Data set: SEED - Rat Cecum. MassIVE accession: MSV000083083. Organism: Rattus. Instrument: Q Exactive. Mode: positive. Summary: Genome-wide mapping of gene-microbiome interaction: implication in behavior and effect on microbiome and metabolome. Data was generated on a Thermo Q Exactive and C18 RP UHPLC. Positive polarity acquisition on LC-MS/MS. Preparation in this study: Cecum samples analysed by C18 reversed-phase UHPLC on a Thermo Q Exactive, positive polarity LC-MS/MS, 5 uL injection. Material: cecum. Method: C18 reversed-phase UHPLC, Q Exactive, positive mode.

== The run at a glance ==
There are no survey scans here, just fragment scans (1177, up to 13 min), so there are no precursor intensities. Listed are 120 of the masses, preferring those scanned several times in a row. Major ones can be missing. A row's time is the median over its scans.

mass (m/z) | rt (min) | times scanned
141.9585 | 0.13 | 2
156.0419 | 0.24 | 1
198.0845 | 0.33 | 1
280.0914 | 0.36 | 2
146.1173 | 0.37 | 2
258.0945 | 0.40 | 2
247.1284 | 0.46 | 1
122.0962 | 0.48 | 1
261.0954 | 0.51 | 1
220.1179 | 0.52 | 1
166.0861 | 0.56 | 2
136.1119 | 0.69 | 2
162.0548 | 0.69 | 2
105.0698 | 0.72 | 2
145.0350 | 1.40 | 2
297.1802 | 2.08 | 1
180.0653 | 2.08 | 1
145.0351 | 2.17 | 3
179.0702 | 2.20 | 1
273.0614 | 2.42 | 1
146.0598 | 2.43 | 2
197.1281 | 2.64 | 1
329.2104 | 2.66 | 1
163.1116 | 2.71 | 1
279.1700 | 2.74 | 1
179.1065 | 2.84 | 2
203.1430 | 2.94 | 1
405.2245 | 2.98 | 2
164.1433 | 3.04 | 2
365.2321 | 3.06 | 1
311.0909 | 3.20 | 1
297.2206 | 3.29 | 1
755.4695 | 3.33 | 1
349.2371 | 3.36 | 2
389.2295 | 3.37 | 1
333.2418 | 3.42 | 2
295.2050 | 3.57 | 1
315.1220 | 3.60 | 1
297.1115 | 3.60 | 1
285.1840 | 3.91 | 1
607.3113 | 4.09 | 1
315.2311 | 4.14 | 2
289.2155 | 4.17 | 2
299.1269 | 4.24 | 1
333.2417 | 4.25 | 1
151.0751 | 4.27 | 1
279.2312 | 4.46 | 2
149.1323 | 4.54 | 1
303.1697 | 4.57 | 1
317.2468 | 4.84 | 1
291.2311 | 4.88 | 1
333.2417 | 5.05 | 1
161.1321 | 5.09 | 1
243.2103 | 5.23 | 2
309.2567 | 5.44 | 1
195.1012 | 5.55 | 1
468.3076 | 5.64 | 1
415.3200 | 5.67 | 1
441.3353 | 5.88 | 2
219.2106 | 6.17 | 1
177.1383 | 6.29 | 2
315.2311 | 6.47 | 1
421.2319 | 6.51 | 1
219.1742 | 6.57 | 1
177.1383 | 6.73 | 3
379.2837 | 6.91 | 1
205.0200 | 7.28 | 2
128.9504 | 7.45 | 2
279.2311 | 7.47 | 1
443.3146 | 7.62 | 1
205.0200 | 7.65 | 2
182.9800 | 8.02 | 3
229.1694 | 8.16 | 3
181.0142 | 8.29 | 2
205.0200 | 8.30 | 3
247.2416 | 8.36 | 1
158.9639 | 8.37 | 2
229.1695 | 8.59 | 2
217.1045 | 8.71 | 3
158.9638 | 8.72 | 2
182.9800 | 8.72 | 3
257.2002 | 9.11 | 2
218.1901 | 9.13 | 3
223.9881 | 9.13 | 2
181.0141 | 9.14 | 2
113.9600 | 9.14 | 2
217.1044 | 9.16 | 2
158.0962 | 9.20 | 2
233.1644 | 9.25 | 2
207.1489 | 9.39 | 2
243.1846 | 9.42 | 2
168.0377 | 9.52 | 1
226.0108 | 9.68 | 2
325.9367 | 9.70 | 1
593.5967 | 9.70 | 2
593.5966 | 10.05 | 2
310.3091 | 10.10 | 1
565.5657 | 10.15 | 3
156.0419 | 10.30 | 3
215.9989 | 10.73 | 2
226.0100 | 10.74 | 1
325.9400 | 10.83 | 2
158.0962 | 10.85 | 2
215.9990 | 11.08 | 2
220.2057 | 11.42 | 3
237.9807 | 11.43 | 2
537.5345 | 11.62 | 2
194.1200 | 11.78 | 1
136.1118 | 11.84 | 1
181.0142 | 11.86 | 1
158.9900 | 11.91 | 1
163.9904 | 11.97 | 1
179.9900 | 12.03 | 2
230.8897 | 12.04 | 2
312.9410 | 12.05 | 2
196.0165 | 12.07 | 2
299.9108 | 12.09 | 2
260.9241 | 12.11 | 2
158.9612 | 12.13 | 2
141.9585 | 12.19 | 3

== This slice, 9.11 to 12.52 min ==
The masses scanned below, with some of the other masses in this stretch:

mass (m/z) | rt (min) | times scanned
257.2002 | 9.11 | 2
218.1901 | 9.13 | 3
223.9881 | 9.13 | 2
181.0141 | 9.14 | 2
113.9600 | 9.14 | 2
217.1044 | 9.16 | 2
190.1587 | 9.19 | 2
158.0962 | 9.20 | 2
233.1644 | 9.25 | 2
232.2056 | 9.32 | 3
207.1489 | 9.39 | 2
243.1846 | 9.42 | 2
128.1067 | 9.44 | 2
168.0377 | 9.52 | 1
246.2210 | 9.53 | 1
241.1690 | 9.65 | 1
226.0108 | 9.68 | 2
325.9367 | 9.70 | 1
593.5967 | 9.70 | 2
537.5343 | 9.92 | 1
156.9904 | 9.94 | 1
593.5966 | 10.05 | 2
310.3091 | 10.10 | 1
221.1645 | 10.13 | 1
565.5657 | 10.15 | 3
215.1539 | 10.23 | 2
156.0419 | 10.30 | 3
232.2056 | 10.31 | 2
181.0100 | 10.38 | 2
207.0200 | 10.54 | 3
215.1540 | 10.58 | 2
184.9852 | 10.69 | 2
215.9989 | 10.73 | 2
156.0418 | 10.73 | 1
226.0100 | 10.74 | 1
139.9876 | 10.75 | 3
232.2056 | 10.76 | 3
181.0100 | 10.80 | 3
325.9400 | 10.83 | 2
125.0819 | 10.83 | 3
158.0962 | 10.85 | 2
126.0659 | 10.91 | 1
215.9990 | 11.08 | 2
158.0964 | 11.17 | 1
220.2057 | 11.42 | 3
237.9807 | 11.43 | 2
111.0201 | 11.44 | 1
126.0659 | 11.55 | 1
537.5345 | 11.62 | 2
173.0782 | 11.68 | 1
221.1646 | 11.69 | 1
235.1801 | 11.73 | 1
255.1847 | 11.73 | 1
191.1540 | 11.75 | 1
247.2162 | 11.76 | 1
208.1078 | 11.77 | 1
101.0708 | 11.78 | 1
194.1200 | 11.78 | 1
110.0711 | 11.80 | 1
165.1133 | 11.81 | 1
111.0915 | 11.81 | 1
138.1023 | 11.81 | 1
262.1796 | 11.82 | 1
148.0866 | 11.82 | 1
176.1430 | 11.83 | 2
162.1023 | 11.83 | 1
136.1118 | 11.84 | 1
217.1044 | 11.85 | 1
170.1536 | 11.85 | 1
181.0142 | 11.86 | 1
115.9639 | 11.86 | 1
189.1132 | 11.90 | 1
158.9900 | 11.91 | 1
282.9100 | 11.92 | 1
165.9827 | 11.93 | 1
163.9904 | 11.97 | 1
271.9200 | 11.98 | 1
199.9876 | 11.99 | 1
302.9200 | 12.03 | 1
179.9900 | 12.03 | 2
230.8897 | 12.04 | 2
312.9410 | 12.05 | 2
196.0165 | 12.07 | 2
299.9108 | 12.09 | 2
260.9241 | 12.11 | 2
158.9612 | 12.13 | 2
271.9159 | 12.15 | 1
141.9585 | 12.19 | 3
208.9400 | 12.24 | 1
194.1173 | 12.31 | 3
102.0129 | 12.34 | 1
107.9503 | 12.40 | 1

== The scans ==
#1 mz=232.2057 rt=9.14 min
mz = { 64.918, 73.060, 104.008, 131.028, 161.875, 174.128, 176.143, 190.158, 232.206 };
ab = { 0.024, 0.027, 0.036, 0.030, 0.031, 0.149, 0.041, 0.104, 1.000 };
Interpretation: Composition C16H26N+; not identified further. Confidence 0.96.
Fragment ions: 174.128 C12H16N+ (C4H10 lost) | 176.143 C12H18N+ (C4H8 lost) | 190.158 C13H20N+ (C3H6 lost) | 232.206 precursor
Chance of each structure for C16H25N [M+H]+: 2-ethylidene-3,3,5-trimethyl-1-propyl-4,5-dihydroindole, CC=C1N(CCC)C2=C(CC(C)C=C2)C1(C)C 11% | 2,2,4,7-tetramethyl-1-propan-2-yl-3,4-dihydroquinoline, Cc1ccc2c(c1)N(C(C)C)C(C)(C)CC2C 3% | N-[2,6-di(propan-2-yl)phenyl]-2-methylpropan-1-imine, CC(C)C=Nc1c(C(C)C)cccc1C(C)C 3% | none of these 83%

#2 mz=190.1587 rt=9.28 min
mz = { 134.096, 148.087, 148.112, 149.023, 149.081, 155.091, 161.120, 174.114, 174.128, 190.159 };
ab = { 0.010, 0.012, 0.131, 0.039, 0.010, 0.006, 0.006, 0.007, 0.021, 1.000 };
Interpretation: Composition C13H20N+; not identified further. Confidence 1.00.
Fragment ions: 134.096 C9H12N+ (C4H8 lost) | 148.112 C10H14N+ (C3H6 lost) | 174.128 C12H16N+ (CH4 lost) | 190.159 precursor

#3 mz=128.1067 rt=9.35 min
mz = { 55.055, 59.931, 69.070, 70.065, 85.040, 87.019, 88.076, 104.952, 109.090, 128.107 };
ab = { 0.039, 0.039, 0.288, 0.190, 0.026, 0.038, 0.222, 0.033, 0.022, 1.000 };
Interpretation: Composition C7H14NO+; not identified further. Confidence 0.99.
Fragment ions: 55.055 C4H7+ (C3H7NO lost) | 69.070 C5H9+ (C2H5NO lost) | 70.065 C4H8N+ (C3H6O lost) | 88.076 C4H10NO+ (C3H4 lost) | 128.107 precursor
Chance of each structure for C7H13NO [M+H]+: 1-acetylpiperidine, CC(=O)N1CCCCC1 13% | none of these 87%

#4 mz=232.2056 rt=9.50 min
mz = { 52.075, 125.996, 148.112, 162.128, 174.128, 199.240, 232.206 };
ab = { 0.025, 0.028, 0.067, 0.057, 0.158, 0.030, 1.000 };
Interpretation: Composition C16H26N+; not identified further. Confidence 1.00.
Fragment ions: 148.112 C10H14N+ (C6H12 lost) | 162.128 C11H16N+ (C5H10 lost) | 174.128 C12H16N+ (C4H10 lost) | 232.206 precursor

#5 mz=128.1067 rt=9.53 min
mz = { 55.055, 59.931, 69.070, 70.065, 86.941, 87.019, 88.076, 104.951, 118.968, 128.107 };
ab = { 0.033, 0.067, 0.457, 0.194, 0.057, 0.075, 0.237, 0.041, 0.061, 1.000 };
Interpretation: Composition C7H14NO+; not identified further. Confidence 0.99.
Fragment ions: 55.055 C4H7+ (C3H7NO lost) | 69.070 C5H9+ (C2H5NO lost) | 70.065 C4H8N+ (C3H6O lost) | 88.076 C4H10NO+ (C3H4 lost) | 128.107 precursor
Chance of each structure for C7H13NO [M+H]+: 1-acetylpiperidine, CC(=O)N1CCCCC1 13% | none of these 87%

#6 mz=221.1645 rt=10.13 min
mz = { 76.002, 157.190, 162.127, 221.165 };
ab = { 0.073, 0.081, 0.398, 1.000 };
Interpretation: Ion C13H21N2O+, likely [M+H]+ of C13H20N2O; structure open. Confidence 0.90.
Fragment ions: 162.127 C11H16N+ (C2H5NO lost) | 221.165 precursor

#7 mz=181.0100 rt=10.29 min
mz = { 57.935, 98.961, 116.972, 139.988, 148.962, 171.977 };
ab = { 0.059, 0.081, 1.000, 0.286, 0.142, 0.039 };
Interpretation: Likely inorganic or metal-containing ion. Confidence 0.80.

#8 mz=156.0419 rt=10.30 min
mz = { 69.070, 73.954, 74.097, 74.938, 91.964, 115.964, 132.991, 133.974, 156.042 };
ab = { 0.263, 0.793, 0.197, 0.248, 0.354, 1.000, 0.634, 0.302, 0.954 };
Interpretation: Likely inorganic or metal-containing ion. Confidence 0.80.

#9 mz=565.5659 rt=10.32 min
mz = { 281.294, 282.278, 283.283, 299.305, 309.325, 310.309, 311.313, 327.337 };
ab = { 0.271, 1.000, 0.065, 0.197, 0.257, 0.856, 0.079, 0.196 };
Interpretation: [M+H]+ of C36H72N2O2; probably N-[2-(hexadecanoylamino)ethyl]octadecanamide, CCCCCCCCCCCCCCCCCC(=O)NCCNC(=O)CCCCCCCCCCCCCCC or a near isomer. Confidence 0.73. Likely class: Fatty Acyls.
Fragment ions: 281.294 C18H37N2+ | 282.278 C18H36NO+ | 299.305 C18H39N2O+ | 310.309 C20H40NO+ | 327.337 C20H43N2O+

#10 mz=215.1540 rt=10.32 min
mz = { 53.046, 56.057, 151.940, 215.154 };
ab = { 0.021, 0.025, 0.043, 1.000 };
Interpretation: Tentative composition C14H19N2+.

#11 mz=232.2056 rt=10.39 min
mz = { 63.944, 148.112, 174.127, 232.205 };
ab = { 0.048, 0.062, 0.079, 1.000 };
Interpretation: Ion C16H26N+, likely [M+H]+ of C16H25N; structure open. Confidence 0.83.
Fragment ions: 148.112 C10H14N+ (C6H12 lost) | 174.127 C12H16N+ (C4H10 lost) | 232.205 precursor

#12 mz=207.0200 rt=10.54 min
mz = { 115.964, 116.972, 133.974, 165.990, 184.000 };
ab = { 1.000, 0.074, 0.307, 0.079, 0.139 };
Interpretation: Likely inorganic or metal-containing ion. This scan alone may not settle the call. Confidence 0.78.

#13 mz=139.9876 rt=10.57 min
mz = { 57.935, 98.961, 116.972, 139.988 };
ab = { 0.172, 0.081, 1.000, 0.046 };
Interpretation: Likely inorganic or metal-containing ion. Confidence 0.80.

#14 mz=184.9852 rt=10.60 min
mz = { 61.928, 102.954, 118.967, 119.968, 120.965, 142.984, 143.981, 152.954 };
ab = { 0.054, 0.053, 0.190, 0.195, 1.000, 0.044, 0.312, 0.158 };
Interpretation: Likely inorganic or metal-containing ion. Confidence 0.80.

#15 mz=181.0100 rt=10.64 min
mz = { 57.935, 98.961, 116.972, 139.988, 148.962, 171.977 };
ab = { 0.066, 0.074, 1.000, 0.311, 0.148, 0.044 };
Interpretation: Likely inorganic or metal-containing ion. Confidence 0.80.

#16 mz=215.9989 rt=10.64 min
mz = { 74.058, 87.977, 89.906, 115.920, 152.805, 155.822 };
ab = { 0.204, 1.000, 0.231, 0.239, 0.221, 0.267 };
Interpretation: Likely inorganic or metal-containing ion. Confidence 0.65.

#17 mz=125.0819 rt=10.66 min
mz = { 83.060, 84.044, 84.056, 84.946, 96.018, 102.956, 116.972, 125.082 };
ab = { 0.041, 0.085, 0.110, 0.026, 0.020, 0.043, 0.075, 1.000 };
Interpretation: Tentative composition C5H9N4+.

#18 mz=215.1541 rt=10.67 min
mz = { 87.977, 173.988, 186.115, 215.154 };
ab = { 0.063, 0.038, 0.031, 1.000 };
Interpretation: Tentative composition C14H19N2+. This ion alone may not settle the call.

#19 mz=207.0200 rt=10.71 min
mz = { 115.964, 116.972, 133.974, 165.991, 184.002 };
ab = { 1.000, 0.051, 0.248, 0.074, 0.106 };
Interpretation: Likely inorganic or metal-containing ion. This scan alone may not settle the call. Confidence 0.78.

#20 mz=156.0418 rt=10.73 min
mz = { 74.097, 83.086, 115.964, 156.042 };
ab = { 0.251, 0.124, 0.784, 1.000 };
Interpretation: Likely inorganic or metal-containing ion. This scan alone may not settle the call. Confidence 0.78.

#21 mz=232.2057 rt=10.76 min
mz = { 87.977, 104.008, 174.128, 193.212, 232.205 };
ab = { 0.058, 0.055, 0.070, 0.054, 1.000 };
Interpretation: Tentative composition C16H26N+.

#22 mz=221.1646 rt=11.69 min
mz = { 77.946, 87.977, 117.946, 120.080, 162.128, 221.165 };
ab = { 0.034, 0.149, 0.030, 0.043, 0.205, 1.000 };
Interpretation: Composition C13H21N2O+; not identified further. Confidence 0.96.
Fragment ions: 120.080 C8H10N+ | 162.128 C11H16N+ (C2H5NO lost) | 221.165 precursor

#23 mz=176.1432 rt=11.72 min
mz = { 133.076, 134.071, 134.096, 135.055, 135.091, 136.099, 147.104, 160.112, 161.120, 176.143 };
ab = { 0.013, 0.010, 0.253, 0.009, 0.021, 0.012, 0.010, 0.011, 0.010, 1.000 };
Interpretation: Composition C12H18N+; not identified further. Confidence 1.00.
Fragment ions: 134.096 C9H12N+ (C3H6 lost) | 160.112 C11H14N+ (CH4 lost) | 176.143 precursor

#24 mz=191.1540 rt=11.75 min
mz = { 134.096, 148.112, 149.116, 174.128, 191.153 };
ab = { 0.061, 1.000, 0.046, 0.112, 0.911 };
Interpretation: Ion C12H19N2+, likely [M+H]+ of C12H18N2; structure open. Confidence 0.90.
Fragment ions: 134.096 C9H12N+ (C3H7N lost) | 148.112 C10H14N+ (C2H5N lost) | 174.128 C12H16N+ (NH3 lost) | 191.153 precursor

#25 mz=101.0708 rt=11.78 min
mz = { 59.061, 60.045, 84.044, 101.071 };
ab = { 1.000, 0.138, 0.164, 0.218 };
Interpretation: Ion C4H9N2O+, likely [M+H]+ of C4H8N2O; structure open. Confidence 0.91. Likely class: Carboxylic acids and derivatives.
Fragment ions: 59.061 C2H7N2+ (C2H2O lost) | 60.045 C2H6NO+ (C2H3N lost) | 84.044 C4H6NO+ (NH3 lost) | 101.071 precursor

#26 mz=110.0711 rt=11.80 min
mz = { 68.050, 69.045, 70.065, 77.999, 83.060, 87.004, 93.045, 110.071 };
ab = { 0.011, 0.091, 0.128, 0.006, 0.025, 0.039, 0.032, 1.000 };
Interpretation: Composition C5H8N3+; not identified further. Confidence 1.00.
Fragment ions: 68.050 C4H6N+ (CH2N2 lost) | 69.045 C3H5N2+ (C2H3N lost) | 70.065 C4H8N+ (CN2 lost) | 83.060 C4H7N2+ (HCN lost) | 93.045 C5H5N2+ (NH3 lost) | 110.071 precursor

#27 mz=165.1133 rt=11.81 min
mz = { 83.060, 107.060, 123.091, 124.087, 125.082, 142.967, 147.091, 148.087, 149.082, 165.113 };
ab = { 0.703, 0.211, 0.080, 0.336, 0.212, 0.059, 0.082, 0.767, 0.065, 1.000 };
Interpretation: Composition C8H13N4+; not identified further. Confidence 1.00.
Fragment ions: 83.060 C4H7N2+ (C4H6N2 lost) | 107.060 C6H7N2+ (C2H6N2 lost) | 123.091 C7H11N2+ (CH2N2 lost) | 124.087 C6H10N3+ (C2H3N lost) | 125.082 C5H9N4+ (C3H4 lost) | 148.087 C8H10N3+ (NH3 lost) | 149.082 C7H9N4+ (CH4 lost) | 165.113 precursor

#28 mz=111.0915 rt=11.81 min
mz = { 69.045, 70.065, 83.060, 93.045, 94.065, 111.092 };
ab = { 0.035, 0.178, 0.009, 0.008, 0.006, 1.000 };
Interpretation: Composition C6H11N2+; not identified further. Confidence 1.00.
Fragment ions: 69.045 C3H5N2+ (C3H6 lost) | 70.065 C4H8N+ (C2H3N lost) | 83.060 C4H7N2+ (C2H4 lost) | 111.092 precursor

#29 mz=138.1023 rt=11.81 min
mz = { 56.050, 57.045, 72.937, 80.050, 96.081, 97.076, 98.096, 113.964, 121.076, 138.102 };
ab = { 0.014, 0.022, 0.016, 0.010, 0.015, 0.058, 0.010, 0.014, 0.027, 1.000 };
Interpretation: Composition C7H12N3+; not identified further. Confidence 1.00.
Fragment ions: 56.050 C3H6N+ (C4H6N2 lost) | 57.045 C2H5N2+ (C5H7N lost) | 80.050 C5H6N+ (C2H6N2 lost) | 96.081 C6H10N+ (CH2N2 lost) | 97.076 C5H9N2+ (C2H3N lost) | 98.096 C6H12N+ (CN2 lost) | 121.076 C7H9N2+ (NH3 lost) | 138.102 precursor

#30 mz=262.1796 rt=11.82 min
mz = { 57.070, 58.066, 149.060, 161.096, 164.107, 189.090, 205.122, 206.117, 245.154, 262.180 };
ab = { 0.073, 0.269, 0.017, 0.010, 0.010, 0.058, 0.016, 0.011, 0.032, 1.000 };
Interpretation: Composition C16H24NO2+; not identified further. Confidence 1.00.
Fragment ions: 57.070 C4H9+ | 58.066 C3H8N+ | 149.060 C9H9O2+ | 189.090 C12H13O2+ (C4H11N lost) | 205.122 C13H17O2+ (C3H7N lost) | 245.154 C16H21O2+ (NH3 lost) | 262.180 precursor

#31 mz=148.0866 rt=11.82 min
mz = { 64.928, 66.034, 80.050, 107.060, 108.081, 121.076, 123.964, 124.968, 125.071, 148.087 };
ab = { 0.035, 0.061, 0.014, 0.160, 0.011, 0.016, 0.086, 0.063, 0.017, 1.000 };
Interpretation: Composition C8H10N3+; not identified further. Confidence 1.00.
Fragment ions: 66.034 C4H4N+ (C4H6N2 lost) | 80.050 C5H6N+ (C3H4N2 lost) | 107.060 C6H7N2+ (C2H3N lost) | 108.081 C7H10N+ (CN2 lost) | 121.076 C7H9N2+ (HCN lost) | 148.087 precursor

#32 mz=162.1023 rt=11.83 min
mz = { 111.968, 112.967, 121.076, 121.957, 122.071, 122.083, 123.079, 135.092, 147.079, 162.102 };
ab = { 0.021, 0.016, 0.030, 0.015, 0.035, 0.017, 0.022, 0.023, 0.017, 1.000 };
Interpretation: Composition C9H12N3+; not identified further. Confidence 1.00.
Fragment ions: 121.076 C7H9N2+ (C2H3N lost) | 122.071 C6H8N3+ (C3H4 lost) | 122.083 C7H10N2+• | 123.079 C6H9N3+• | 135.092 C8H11N2+ (HCN lost) | 147.079 C8H9N3+• | 162.102 precursor

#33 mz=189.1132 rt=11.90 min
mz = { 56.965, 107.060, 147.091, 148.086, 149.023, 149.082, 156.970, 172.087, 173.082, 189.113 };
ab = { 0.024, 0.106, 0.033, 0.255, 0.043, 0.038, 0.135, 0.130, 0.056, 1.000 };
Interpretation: Composition C10H13N4+; not identified further. Confidence 1.00.
Fragment ions: 107.060 C6H7N2+ (C4H6N2 lost) | 147.091 C9H11N2+ (CH2N2 lost) | 148.086 C8H10N3+ (C2H3N lost) | 149.082 C7H9N4+ (C3H4 lost) | 172.087 C10H10N3+ (NH3 lost) | 173.082 C9H9N4+ (CH4 lost) | 189.113 precursor

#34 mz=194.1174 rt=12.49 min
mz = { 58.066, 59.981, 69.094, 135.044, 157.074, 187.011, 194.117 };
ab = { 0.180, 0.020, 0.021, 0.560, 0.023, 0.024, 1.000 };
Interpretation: Ion C11H16NO2+, likely [M+H]+ of C11H15NO2; structure open. Confidence 0.93.
Fragment ions: 58.066 C3H8N+ | 135.044 C8H7O2+ (C3H9N lost) | 194.117 precursor
Chance of each structure for C11H15NO2 [M+H]+: 1,3-Benzodioxolylbutanamine, CCC(N)Cc1ccc2c(c1)OCO2 16% | 3-[[ethyl(methyl)amino]methyl]benzoic acid, CCN(C)Cc1cccc(C(=O)O)c1 5% | CNC(C)Cc1cccc(C(=O)O)c1 (in silico) 3% | none of these 76%

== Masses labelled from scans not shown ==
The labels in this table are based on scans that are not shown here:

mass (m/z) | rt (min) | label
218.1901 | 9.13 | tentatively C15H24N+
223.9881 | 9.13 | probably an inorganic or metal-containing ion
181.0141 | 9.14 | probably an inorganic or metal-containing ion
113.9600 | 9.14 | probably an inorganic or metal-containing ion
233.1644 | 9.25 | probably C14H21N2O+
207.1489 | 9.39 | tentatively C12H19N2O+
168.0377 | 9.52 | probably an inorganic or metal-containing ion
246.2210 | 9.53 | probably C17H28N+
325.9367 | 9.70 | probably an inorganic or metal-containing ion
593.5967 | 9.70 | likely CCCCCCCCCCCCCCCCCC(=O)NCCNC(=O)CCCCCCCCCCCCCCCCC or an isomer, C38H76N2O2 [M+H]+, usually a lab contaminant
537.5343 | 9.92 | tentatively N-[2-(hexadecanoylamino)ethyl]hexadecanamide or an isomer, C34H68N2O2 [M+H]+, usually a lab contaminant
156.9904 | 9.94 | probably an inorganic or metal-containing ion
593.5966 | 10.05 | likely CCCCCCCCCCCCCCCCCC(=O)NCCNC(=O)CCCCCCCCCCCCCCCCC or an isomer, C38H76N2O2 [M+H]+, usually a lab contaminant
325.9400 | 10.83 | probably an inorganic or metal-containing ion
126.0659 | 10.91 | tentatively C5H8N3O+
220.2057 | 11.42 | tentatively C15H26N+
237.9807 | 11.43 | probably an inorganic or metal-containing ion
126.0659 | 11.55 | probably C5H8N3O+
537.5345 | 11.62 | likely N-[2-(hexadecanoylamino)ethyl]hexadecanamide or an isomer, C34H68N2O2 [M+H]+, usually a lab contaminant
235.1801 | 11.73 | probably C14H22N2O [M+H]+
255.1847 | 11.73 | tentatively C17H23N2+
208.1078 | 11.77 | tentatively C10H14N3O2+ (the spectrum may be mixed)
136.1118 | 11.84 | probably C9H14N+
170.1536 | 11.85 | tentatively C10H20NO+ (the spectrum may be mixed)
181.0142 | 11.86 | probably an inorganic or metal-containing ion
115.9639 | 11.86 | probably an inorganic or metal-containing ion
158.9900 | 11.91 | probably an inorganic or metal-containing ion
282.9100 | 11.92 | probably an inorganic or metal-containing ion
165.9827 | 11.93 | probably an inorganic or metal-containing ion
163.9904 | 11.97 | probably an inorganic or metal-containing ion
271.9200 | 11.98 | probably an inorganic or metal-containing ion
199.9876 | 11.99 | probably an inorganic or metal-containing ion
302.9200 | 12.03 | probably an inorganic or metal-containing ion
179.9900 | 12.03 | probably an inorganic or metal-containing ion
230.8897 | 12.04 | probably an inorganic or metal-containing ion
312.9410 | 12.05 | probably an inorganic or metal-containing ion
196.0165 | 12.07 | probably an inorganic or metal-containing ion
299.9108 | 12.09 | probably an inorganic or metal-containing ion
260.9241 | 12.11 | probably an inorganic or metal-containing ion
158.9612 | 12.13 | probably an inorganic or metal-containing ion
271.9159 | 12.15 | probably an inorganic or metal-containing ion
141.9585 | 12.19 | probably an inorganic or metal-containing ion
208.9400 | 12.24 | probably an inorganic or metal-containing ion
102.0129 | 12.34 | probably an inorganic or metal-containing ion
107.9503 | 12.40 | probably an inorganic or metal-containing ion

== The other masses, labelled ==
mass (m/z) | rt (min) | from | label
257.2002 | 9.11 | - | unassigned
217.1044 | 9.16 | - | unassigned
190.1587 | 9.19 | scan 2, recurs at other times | C13H20N+ (perhaps background, or a peak's tail)
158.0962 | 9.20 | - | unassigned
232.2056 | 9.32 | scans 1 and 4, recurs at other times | C16H26N+ (perhaps background, or a peak's tail)
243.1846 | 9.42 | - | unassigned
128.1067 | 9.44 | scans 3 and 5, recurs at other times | C7H14NO+ (perhaps background, or a peak's tail)
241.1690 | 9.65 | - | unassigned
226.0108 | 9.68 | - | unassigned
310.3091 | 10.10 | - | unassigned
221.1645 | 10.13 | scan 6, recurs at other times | probably C13H20N2O [M+H]+ (perhaps background, or a peak's tail)
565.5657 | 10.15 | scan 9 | likely N-[2-(hexadecanoylamino)ethyl]octadecanamide or an isomer, C36H72N2O2 [M+H]+, usually a lab contaminant
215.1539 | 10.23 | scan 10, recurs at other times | tentatively C14H19N2+ (perhaps background, or a peak's tail)
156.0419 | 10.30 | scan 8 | probably an inorganic or metal-containing ion
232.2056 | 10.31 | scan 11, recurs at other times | probably C16H25N [M+H]+ (perhaps background, or a peak's tail)
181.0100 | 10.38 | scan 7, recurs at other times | probably an inorganic or metal-containing ion (perhaps background, or a peak's tail)
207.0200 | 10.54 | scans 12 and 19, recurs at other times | probably an inorganic or metal-containing ion (perhaps background, or a peak's tail)
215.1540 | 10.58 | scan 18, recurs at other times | tentatively C14H19N2+ (perhaps background, or a peak's tail)
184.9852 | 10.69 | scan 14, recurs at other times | probably an inorganic or metal-containing ion (perhaps background, or a peak's tail)
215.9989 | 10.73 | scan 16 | probably an inorganic or metal-containing ion
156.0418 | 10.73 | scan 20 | probably an inorganic or metal-containing ion
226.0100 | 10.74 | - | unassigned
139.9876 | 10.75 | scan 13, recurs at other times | probably an inorganic or metal-containing ion (perhaps background, or a peak's tail)
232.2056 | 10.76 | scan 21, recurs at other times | tentatively C16H26N+ (perhaps background, or a peak's tail)
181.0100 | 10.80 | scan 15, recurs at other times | probably an inorganic or metal-containing ion (perhaps background, or a peak's tail)
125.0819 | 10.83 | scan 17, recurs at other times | tentatively C5H9N4+ (perhaps background, or a peak's tail)
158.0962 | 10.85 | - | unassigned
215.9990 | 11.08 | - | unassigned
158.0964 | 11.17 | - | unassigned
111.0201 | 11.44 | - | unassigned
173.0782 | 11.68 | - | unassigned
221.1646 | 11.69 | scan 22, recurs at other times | C13H21N2O+ (perhaps background, or a peak's tail)
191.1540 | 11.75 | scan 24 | probably C12H18N2 [M+H]+
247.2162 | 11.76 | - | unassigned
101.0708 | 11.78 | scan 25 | probably C4H8N2O [M+H]+
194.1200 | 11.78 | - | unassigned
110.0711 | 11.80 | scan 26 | C5H8N3+
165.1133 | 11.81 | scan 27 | C8H13N4+
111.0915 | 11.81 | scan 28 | C6H11N2+
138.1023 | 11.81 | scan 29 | C7H12N3+
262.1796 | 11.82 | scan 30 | C16H24NO2+
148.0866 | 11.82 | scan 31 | C8H10N3+
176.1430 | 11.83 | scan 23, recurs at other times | C12H18N+ (perhaps background, or a peak's tail)
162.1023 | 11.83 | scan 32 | C9H12N3+
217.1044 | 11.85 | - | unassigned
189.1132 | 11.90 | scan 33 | C10H13N4+
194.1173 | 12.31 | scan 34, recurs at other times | probably C11H15NO2 [M+H]+ (perhaps background, or a peak's tail)